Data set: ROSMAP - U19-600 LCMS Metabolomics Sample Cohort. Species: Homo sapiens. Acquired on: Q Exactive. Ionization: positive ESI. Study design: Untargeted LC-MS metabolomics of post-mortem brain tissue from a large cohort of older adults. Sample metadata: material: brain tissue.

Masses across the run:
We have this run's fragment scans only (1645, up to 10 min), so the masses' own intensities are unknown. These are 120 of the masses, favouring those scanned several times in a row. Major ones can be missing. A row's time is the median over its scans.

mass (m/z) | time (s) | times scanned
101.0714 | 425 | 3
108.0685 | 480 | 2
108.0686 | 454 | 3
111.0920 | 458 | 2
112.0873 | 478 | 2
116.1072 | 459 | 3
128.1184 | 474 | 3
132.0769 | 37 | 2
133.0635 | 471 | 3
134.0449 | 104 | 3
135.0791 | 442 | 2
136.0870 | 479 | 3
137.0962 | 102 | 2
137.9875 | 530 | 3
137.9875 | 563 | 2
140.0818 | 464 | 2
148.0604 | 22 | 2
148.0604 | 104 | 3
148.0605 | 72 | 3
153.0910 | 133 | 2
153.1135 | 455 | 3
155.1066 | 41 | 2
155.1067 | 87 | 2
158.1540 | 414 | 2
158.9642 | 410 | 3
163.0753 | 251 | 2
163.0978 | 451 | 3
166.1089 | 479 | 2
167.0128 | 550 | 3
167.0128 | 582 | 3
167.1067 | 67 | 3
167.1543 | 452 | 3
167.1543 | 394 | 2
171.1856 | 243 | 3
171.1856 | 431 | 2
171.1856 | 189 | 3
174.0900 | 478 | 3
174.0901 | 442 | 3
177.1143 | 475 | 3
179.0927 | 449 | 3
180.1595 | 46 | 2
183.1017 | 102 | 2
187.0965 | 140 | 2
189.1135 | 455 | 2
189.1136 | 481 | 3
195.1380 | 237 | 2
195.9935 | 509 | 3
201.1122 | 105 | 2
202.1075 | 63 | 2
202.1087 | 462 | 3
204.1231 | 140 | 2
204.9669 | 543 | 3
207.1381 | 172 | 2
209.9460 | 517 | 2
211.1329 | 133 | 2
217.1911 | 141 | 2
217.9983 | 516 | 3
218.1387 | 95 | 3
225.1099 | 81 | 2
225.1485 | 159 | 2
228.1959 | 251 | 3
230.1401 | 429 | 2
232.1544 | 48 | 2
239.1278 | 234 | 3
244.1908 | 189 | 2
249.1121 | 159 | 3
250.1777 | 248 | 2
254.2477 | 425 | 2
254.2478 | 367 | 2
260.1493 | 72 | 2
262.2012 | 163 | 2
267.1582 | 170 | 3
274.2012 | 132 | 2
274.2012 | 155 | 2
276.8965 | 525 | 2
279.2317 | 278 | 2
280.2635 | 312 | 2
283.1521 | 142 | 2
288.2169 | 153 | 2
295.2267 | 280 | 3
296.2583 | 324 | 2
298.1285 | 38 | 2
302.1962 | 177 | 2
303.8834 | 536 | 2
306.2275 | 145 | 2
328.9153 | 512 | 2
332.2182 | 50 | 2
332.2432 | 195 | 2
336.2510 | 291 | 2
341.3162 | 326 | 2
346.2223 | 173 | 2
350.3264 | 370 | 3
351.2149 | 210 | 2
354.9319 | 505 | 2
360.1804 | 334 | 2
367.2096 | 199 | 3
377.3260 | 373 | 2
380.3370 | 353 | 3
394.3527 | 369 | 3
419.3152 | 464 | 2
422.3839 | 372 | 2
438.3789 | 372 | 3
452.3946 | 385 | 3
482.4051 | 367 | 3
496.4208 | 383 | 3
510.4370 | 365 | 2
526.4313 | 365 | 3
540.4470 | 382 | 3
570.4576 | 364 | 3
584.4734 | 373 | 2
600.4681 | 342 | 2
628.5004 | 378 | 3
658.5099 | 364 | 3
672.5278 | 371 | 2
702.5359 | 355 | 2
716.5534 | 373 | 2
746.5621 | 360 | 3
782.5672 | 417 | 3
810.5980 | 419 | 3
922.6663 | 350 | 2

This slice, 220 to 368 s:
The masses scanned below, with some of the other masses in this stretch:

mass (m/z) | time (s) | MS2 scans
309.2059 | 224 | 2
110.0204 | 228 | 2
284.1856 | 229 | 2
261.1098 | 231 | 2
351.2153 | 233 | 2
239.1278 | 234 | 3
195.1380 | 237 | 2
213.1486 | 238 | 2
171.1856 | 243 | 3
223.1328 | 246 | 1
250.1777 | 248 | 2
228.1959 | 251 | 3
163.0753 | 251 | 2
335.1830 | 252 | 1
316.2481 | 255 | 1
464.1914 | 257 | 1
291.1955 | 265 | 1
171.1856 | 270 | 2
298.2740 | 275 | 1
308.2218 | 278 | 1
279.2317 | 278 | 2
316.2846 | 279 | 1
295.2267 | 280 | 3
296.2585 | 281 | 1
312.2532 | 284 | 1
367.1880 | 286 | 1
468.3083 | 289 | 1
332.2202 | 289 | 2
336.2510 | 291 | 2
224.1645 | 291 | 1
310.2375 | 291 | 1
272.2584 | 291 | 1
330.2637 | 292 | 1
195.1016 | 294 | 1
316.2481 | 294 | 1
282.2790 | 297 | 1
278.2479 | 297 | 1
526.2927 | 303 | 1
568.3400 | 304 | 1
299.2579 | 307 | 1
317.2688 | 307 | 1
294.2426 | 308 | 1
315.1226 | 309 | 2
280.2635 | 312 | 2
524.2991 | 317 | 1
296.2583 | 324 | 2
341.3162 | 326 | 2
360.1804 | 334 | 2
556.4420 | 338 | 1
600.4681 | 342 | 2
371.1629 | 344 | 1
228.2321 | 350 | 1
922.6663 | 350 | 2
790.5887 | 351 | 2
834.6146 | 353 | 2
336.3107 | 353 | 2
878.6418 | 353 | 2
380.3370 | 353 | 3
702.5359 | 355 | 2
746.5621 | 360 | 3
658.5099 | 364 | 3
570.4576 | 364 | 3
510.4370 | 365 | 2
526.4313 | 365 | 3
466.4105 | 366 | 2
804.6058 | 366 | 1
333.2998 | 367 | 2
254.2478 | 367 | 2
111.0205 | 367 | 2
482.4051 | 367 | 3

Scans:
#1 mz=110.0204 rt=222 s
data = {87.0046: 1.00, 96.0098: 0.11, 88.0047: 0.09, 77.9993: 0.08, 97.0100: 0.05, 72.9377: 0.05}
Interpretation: Likely inorganic or metal-containing ion. This scan alone may not settle the call.

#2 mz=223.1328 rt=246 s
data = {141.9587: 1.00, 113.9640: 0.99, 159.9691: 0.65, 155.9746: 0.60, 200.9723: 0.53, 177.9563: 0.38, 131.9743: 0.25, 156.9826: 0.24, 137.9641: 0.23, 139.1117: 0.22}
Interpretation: Best ion formula, uncertain: C13H19O3+. Another ion of the same compound would help confirm this. Some main peaks are unassigned, so the spectrum may be mixed.

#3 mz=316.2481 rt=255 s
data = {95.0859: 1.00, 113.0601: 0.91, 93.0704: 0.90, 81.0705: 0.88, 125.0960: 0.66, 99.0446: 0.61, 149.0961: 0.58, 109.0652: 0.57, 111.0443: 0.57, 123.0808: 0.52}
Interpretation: Best ion formula, uncertain: C17H34NO4+.
Peaks:
81.0705 = C6H9+
93.0704 = C7H9+
95.0859 = C7H11+
99.0446 = C5H7O2+
109.0652 = C7H9O+
111.0443 = C6H7O2+
113.0601 = C6H9O2+
123.0808 = C8H11O+
125.0960 = C8H13O+
149.0961 = C10H13O+

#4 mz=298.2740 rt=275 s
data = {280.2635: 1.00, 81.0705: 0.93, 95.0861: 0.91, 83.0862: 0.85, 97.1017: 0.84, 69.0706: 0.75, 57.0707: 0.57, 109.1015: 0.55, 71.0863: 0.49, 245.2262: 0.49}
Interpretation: Composition C18H36NO2+; not identified further.
Peaks:
57.0707 = C4H9+
69.0706 = C5H9+
71.0863 = C5H11+
81.0705 = C6H9+
83.0862 = C6H11+
95.0861 = C7H11+
97.1017 = C7H13+
109.1015 = C8H13+
245.2262 = C18H29+
280.2635 = C18H34NO+

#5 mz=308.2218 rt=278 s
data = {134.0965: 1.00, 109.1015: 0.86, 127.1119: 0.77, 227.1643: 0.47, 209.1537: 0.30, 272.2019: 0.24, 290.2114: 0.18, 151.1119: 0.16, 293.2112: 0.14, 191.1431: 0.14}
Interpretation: Composition C18H30NO3+; not identified further.
Peaks:
109.1015 = C8H13+
127.1119 = C8H15O+
134.0965 = C9H12N+
151.1119 = C10H15O+
191.1431 = C13H19O+
209.1537 = C13H21O2+
227.1643 = C13H23O3+
272.2019 = C18H26NO+
290.2114 = C18H28NO2+

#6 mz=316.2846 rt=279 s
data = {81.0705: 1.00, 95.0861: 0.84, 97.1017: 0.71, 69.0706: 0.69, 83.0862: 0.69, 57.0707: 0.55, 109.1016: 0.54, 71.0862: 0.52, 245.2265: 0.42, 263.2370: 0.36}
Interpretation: Composition C18H38NO3+; not identified further.
Peaks:
57.0707 = C4H9+
69.0706 = C5H9+
71.0862 = C5H11+
81.0705 = C6H9+
83.0862 = C6H11+
95.0861 = C7H11+
97.1017 = C7H13+
109.1016 = C8H13+
245.2265 = C18H29+
263.2370 = C18H31O+

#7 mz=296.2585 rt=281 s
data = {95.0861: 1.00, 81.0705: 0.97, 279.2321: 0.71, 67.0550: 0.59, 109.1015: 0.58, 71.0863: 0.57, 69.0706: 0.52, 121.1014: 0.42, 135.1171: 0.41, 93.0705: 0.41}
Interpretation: Composition C18H34NO2+; not identified further.
Peaks:
67.0550 = C5H7+
69.0706 = C5H9+
71.0863 = C5H11+
81.0705 = C6H9+
93.0705 = C7H9+
95.0861 = C7H11+
109.1015 = C8H13+
121.1014 = C9H13+
135.1171 = C10H15+
279.2321 = C18H31O2+

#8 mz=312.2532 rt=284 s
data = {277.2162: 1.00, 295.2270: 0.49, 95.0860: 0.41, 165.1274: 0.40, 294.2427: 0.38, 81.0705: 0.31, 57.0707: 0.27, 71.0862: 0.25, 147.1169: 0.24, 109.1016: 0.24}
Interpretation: Composition C18H34NO3+; not identified further.
Peaks:
57.0707 = C4H9+
71.0862 = C5H11+
81.0705 = C6H9+
95.0860 = C7H11+
109.1016 = C8H13+
147.1169 = C11H15+
165.1274 = C11H17O+
277.2162 = C18H29O2+
294.2427 = C18H32NO2+
295.2270 = C18H31O3+

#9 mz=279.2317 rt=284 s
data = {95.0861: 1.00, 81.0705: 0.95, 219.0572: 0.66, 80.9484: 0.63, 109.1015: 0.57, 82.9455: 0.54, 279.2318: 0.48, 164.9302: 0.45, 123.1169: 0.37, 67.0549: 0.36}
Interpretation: Composition C18H31O2+; not identified further.
Peaks:
67.0549 = C5H7+
81.0705 = C6H9+
95.0861 = C7H11+
109.1015 = C8H13+
123.1169 = C9H15+
279.2318 = C18H31O2+ precursor

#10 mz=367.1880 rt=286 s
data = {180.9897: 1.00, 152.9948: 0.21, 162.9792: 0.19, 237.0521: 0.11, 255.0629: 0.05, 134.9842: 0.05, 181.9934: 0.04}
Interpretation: C16H32O7P+; most likely C16H31O7P as [M+H]+. No structure assigned. Class: Organic phosphonic acids and derivatives.
Peaks:
134.9842 = C3H4O4P+
152.9948 = C3H6O5P+
162.9792 = C4H4O5P+
180.9897 = C4H6O6P+
237.0521 = C8H14O6P+
255.0629 = C8H16O7P+
Possible structures for C16H31O7P [M+H]+ (probability):
CCCCOC(=O)CC(C(=O)O)P(=O)(OCCCC)OCCCC (in silico) (0.07)
CCCCOC(=O)CC(C(=O)OCCCC)P(=O)(OCC)OCC (in silico) (0.05)
not listed (0.88)

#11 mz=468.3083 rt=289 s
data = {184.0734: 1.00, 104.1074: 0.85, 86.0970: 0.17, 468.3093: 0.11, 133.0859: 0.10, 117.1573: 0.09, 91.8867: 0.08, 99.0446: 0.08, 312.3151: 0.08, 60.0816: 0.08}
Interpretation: lysophosphatidylcholine; LPC 14:0; C22H46NO7P; [M+H]+.
Peaks:
60.0816 = C3H10N+
86.0970 = C5H12N+
99.0446 = C5H7O2+
104.1074 = C5H14NO+
133.0859 = C6H13O3+
184.0734 = C5H15NO4P+
468.3093 = C22H47NO7P+ precursor

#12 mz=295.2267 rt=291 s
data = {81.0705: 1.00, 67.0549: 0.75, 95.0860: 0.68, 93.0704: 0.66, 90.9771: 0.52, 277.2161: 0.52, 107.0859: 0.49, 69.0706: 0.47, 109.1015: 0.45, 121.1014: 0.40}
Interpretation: Composition C18H31O3+; not identified further.
Peaks:
67.0549 = C5H7+
69.0706 = C5H9+
81.0705 = C6H9+
93.0704 = C7H9+
95.0860 = C7H11+
107.0859 = C8H11+
109.1015 = C8H13+
121.1014 = C9H13+
277.2161 = C18H29O2+

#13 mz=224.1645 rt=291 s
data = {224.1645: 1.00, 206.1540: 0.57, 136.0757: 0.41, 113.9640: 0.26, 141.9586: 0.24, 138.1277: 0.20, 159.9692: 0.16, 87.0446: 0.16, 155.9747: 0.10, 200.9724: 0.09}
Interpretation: C13H22NO2+; most likely C13H21NO2 as [M+H]+. No structure assigned.
Peaks:
87.0446 = C4H7O2+
136.0757 = C8H10NO+
138.1277 = C9H16N+
206.1540 = C13H20NO+
224.1645 = C13H22NO2+ precursor

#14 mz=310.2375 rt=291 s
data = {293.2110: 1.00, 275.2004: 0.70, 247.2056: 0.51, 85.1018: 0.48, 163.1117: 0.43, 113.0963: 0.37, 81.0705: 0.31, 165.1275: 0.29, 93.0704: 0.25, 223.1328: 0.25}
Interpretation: Composition C18H32NO3+; not identified further.
Peaks:
81.0705 = C6H9+
85.1018 = C6H13+
93.0704 = C7H9+
113.0963 = C7H13O+
163.1117 = C11H15O+
165.1275 = C11H17O+
223.1328 = C13H19O3+
247.2056 = C17H27O+
293.2110 = C18H29O3+

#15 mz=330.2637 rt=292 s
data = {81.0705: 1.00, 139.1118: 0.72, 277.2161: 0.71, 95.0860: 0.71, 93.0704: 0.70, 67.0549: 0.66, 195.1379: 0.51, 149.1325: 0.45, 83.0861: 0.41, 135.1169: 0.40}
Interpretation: C18H36NO4+; most likely C18H32O4 as [M+NH4]+. No structure assigned.
Peaks:
67.0549 = C5H7+
81.0705 = C6H9+
83.0861 = C6H11+
93.0704 = C7H9+
95.0860 = C7H11+
135.1169 = C10H15+
139.1118 = C9H15O+
149.1325 = C11H17+
277.2161 = C18H29O2+

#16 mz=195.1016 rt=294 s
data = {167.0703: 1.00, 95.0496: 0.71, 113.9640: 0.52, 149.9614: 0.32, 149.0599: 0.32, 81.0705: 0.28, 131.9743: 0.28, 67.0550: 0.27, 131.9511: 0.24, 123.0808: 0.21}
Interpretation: C11H15O3+; most likely C11H14O3 as [M+H]+. No structure assigned.
Peaks:
67.0550 = C5H7+
81.0705 = C6H9+
95.0496 = C6H7O+
123.0808 = C8H11O+
149.0599 = C9H9O2+
167.0703 = C9H11O3+
Possible structures for C11H14O3 [M+H]+ (probability):
Ethyl 4-ethoxybenzoate, CCOC(=O)c1ccc(OCC)cc1 (0.41)
not listed (0.59)

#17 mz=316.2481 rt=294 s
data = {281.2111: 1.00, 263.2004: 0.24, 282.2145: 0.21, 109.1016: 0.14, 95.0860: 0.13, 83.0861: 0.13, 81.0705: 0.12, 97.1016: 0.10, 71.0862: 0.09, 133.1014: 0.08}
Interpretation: C17H34NO4+; most likely C17H30O4 as [M+NH4]+. No structure assigned.
Peaks:
71.0862 = C5H11+
81.0705 = C6H9+
83.0861 = C6H11+
95.0860 = C7H11+
97.1016 = C7H13+
109.1016 = C8H13+
133.1014 = C10H13+
263.2004 = C17H27O2+
281.2111 = C17H29O3+

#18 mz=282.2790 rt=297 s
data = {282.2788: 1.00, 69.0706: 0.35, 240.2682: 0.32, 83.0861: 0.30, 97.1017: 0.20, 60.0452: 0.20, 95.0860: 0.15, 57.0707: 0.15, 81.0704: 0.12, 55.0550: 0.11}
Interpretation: Composition C18H36NO+; not identified further.
Peaks:
55.0550 = C4H7+
57.0707 = C4H9+
60.0452 = C2H6NO+
69.0706 = C5H9+
81.0704 = C6H9+
83.0861 = C6H11+
95.0860 = C7H11+
97.1017 = C7H13+
282.2788 = C18H36NO+ precursor
Possible structures (probability):
N-[(E)-hexadec-2-enyl]acetamide, CCCCCCCCCCCCCC=CCNC(C)=O as [M+H]+ (0.26)
N-[(2S,3R)-3-hydroxyhexadecan-2-yl]acetamide, CCCCCCCCCCCCCC(O)C(C)NC(C)=O as [M+H-H2O]+ (0.08)
not listed (0.66)

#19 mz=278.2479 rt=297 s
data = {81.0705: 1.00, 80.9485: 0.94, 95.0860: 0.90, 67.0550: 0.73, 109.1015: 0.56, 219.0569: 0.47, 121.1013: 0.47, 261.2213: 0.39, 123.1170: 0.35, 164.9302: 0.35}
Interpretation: Composition C18H32NO+; not identified further.
Peaks:
67.0550 = C5H7+
81.0705 = C6H9+
95.0860 = C7H11+
109.1015 = C8H13+
121.1013 = C9H13+
123.1170 = C9H15+
261.2213 = C18H29O+

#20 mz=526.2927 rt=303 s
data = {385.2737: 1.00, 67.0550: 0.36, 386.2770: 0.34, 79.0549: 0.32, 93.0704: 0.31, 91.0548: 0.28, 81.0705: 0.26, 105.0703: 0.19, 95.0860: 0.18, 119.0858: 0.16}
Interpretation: Fragments are those of a lysophosphatidylethanolamine. Mass fits LPE 22:6, C27H44NO7P, as [M+H]+. The chain is known only by its carbons and double bonds.
Peaks:
67.0550 = C5H7+
79.0549 = C6H7+
81.0705 = C6H9+
91.0548 = C7H7+
93.0704 = C7H9+
95.0860 = C7H11+
105.0703 = C8H9+
119.0858 = C9H11+

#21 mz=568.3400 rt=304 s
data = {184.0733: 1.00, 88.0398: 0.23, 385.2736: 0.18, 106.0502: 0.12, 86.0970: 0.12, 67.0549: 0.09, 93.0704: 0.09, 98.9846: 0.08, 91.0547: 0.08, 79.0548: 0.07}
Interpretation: [M+H]+ of LPC 22:6, C30H50NO7P (rule-based lipid annotation).
Peaks:
67.0549 = C5H7+
79.0548 = C6H7+
86.0970 = C5H12N+
88.0398 = C3H6NO2+
91.0547 = C7H7+
93.0704 = C7H9+
98.9846 = H4O4P+
106.0502 = C3H8NO3+
184.0733 = C5H15NO4P+
385.2736 = C18H42O6P+

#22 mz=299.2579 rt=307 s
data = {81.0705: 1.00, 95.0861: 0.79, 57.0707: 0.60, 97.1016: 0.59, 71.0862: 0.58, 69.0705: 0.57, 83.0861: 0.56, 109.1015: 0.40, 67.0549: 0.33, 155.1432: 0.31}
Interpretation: C18H35O3+; most likely C18H34O3 as [M+H]+. No structure assigned.
Peaks:
57.0707 = C4H9+
67.0549 = C5H7+
69.0705 = C5H9+
71.0862 = C5H11+
81.0705 = C6H9+
83.0861 = C6H11+
95.0861 = C7H11+
97.1016 = C7H13+
109.1015 = C8H13+
155.1432 = C10H19O+
Possible structures for C18H34O3 [M+H]+ (probability):
9-Oxooctadecanoic acid, CCCCCCCCCC(=O)CCCCCCCC(=O)O (0.46)
10-Oxooctadecanoic acid, CCCCCCCCC(=O)CCCCCCCCC(=O)O (0.05)
FA 18:1+1O, CCCCCCCCC1OC1CCCCCCCC(=O)O (0.04)
not listed (0.45)

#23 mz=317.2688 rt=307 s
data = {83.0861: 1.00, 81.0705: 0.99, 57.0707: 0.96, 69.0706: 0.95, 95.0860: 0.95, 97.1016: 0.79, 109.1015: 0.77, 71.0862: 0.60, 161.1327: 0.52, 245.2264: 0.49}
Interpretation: Likely 9,10-Dihydroxystearic acid, CCCCCCCCC(O)C(O)CCCCCCCC(=O)O or a close isomer (C18H36O4, [M+H]+).
Peaks:
57.0707 = C4H9+
69.0706 = C5H9+
71.0862 = C5H11+
81.0705 = C6H9+
83.0861 = C6H11+
95.0860 = C7H11+
97.1016 = C7H13+
109.1015 = C8H13+
161.1327 = C12H17+
245.2264 = C18H29+

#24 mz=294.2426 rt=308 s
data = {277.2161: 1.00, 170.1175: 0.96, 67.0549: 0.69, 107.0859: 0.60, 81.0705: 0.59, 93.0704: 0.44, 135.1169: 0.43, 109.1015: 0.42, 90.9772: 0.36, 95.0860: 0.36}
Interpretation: Composition C18H32NO2+; not identified further.
Peaks:
67.0549 = C5H7+
81.0705 = C6H9+
93.0704 = C7H9+
95.0860 = C7H11+
107.0859 = C8H11+
109.1015 = C8H13+
135.1169 = C10H15+
170.1175 = C9H16NO2+
277.2161 = C18H29O2+

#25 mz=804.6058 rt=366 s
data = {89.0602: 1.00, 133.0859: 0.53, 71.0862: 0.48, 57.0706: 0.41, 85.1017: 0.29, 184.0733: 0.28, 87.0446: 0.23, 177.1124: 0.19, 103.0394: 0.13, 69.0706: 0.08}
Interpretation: C40H86NO14+; most likely C40H82O14 as [M+NH4]+. No structure assigned.
Peaks:
57.0706 = C4H9+
69.0706 = C5H9+
71.0862 = C5H11+
85.1017 = C6H13+
87.0446 = C4H7O2+
89.0602 = C4H9O2+
103.0394 = C4H7O3+
133.0859 = C6H13O3+
177.1124 = C8H17O4+
Possible structures for C40H82O14 [M+NH4]+ (probability):
CCCCCCCCCCCCCCOCCOCCOCCOCCOCCOCCOCCOCCOCCOCCOCCOCCOCCO (0.51)
not listed (0.49)

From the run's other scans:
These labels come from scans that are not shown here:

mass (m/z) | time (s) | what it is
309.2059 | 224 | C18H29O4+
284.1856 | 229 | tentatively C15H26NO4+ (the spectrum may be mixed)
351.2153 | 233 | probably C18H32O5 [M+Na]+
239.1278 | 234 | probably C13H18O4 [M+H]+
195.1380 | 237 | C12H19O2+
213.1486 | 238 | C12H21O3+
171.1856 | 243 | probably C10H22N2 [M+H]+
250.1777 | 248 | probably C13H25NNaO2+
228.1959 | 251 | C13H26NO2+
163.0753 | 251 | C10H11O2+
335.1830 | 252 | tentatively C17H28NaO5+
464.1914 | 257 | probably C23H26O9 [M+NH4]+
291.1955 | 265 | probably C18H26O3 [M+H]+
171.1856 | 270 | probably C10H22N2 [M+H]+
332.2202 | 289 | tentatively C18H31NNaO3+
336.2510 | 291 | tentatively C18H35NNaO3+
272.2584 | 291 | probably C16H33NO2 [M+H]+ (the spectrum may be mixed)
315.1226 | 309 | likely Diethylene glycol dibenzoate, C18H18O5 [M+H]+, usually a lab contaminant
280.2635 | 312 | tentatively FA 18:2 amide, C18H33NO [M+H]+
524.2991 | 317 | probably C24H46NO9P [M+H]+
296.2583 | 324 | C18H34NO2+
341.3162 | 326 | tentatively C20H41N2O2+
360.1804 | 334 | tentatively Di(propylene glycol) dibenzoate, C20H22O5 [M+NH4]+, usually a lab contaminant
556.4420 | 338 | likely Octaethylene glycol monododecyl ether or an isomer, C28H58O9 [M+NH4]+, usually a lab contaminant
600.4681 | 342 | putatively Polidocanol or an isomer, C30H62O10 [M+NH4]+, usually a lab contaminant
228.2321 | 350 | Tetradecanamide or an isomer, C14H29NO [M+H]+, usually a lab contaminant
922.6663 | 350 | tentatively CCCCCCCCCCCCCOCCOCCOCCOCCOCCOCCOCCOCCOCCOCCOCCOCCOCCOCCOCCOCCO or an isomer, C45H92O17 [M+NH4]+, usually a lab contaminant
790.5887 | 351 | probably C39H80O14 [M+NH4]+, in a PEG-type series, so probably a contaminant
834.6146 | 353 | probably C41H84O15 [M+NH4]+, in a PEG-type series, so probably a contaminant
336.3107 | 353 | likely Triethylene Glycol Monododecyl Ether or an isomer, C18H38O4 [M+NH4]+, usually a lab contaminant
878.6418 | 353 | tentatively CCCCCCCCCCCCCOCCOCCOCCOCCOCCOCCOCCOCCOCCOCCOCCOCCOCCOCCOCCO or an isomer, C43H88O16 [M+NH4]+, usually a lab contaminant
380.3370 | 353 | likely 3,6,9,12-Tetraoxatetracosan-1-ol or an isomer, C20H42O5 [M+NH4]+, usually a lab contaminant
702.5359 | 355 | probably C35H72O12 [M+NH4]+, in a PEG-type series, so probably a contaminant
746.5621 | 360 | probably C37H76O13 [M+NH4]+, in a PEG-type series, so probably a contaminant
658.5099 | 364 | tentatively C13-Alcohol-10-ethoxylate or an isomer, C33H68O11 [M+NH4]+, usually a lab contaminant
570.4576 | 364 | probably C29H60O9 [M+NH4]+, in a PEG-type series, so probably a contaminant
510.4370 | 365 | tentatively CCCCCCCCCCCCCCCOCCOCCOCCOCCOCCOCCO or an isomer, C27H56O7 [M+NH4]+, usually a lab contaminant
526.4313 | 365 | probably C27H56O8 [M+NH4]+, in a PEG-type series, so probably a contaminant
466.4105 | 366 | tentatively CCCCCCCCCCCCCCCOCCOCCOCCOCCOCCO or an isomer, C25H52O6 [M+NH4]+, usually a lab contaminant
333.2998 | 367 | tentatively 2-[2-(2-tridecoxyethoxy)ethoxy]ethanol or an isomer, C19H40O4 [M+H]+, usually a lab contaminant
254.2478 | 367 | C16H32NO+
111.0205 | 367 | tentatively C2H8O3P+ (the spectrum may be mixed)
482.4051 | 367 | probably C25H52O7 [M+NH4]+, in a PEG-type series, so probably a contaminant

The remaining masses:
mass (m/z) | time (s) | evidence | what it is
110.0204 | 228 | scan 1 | probably an inorganic or metal-containing ion
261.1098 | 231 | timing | probably [M+Na]+ of the molecule that gives 239.1278 (C13H18O4)
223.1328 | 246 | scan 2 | tentatively C13H19O3+ (the spectrum may be mixed)
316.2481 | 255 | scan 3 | tentatively C17H34NO4+
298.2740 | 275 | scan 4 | C18H36NO2+
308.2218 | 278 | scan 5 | C18H30NO3+
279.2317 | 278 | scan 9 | C18H31O2+
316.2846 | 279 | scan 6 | C18H38NO3+
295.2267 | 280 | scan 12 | C18H31O3+
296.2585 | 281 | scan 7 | C18H34NO2+
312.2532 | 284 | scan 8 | C18H34NO3+
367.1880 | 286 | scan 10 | probably C16H31O7P [M+H]+
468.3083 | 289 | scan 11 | LPC 14:0, C22H46NO7P [M+H]+
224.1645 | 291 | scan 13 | probably C13H21NO2 [M+H]+
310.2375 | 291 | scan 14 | C18H32NO3+
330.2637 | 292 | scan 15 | probably C18H32O4 [M+NH4]+
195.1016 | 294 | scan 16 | probably C11H14O3 [M+H]+
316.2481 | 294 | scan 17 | probably C17H30O4 [M+NH4]+
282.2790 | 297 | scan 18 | C18H36NO+
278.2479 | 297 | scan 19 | C18H32NO+
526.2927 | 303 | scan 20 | LPE 22:6, C27H44NO7P [M+H]+
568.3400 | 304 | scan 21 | LPC 22:6, C30H50NO7P [M+H]+
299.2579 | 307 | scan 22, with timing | probably [M+H-H2O]+ of the molecule that gives 317.2688 (likely 9,10-Dihydroxystearic acid or an isomer)
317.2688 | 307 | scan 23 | likely 9,10-Dihydroxystearic acid or an isomer, C18H36O4 [M+H]+
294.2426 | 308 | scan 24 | C18H32NO2+
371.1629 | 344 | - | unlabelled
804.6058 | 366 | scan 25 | probably C40H82O14 [M+NH4]+

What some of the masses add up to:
- At 234 s, 2 masses probably come from one molecule, C13H18O4: 239.1278 [M+H]+ and 261.1098 [M+Na]+.
- At 307 s, 2 masses probably come from one molecule, likely 9,10-Dihydroxystearic acid or an isomer (C18H36O4): 317.2688 [M+H]+ and 299.2579 [M+H-H2O]+.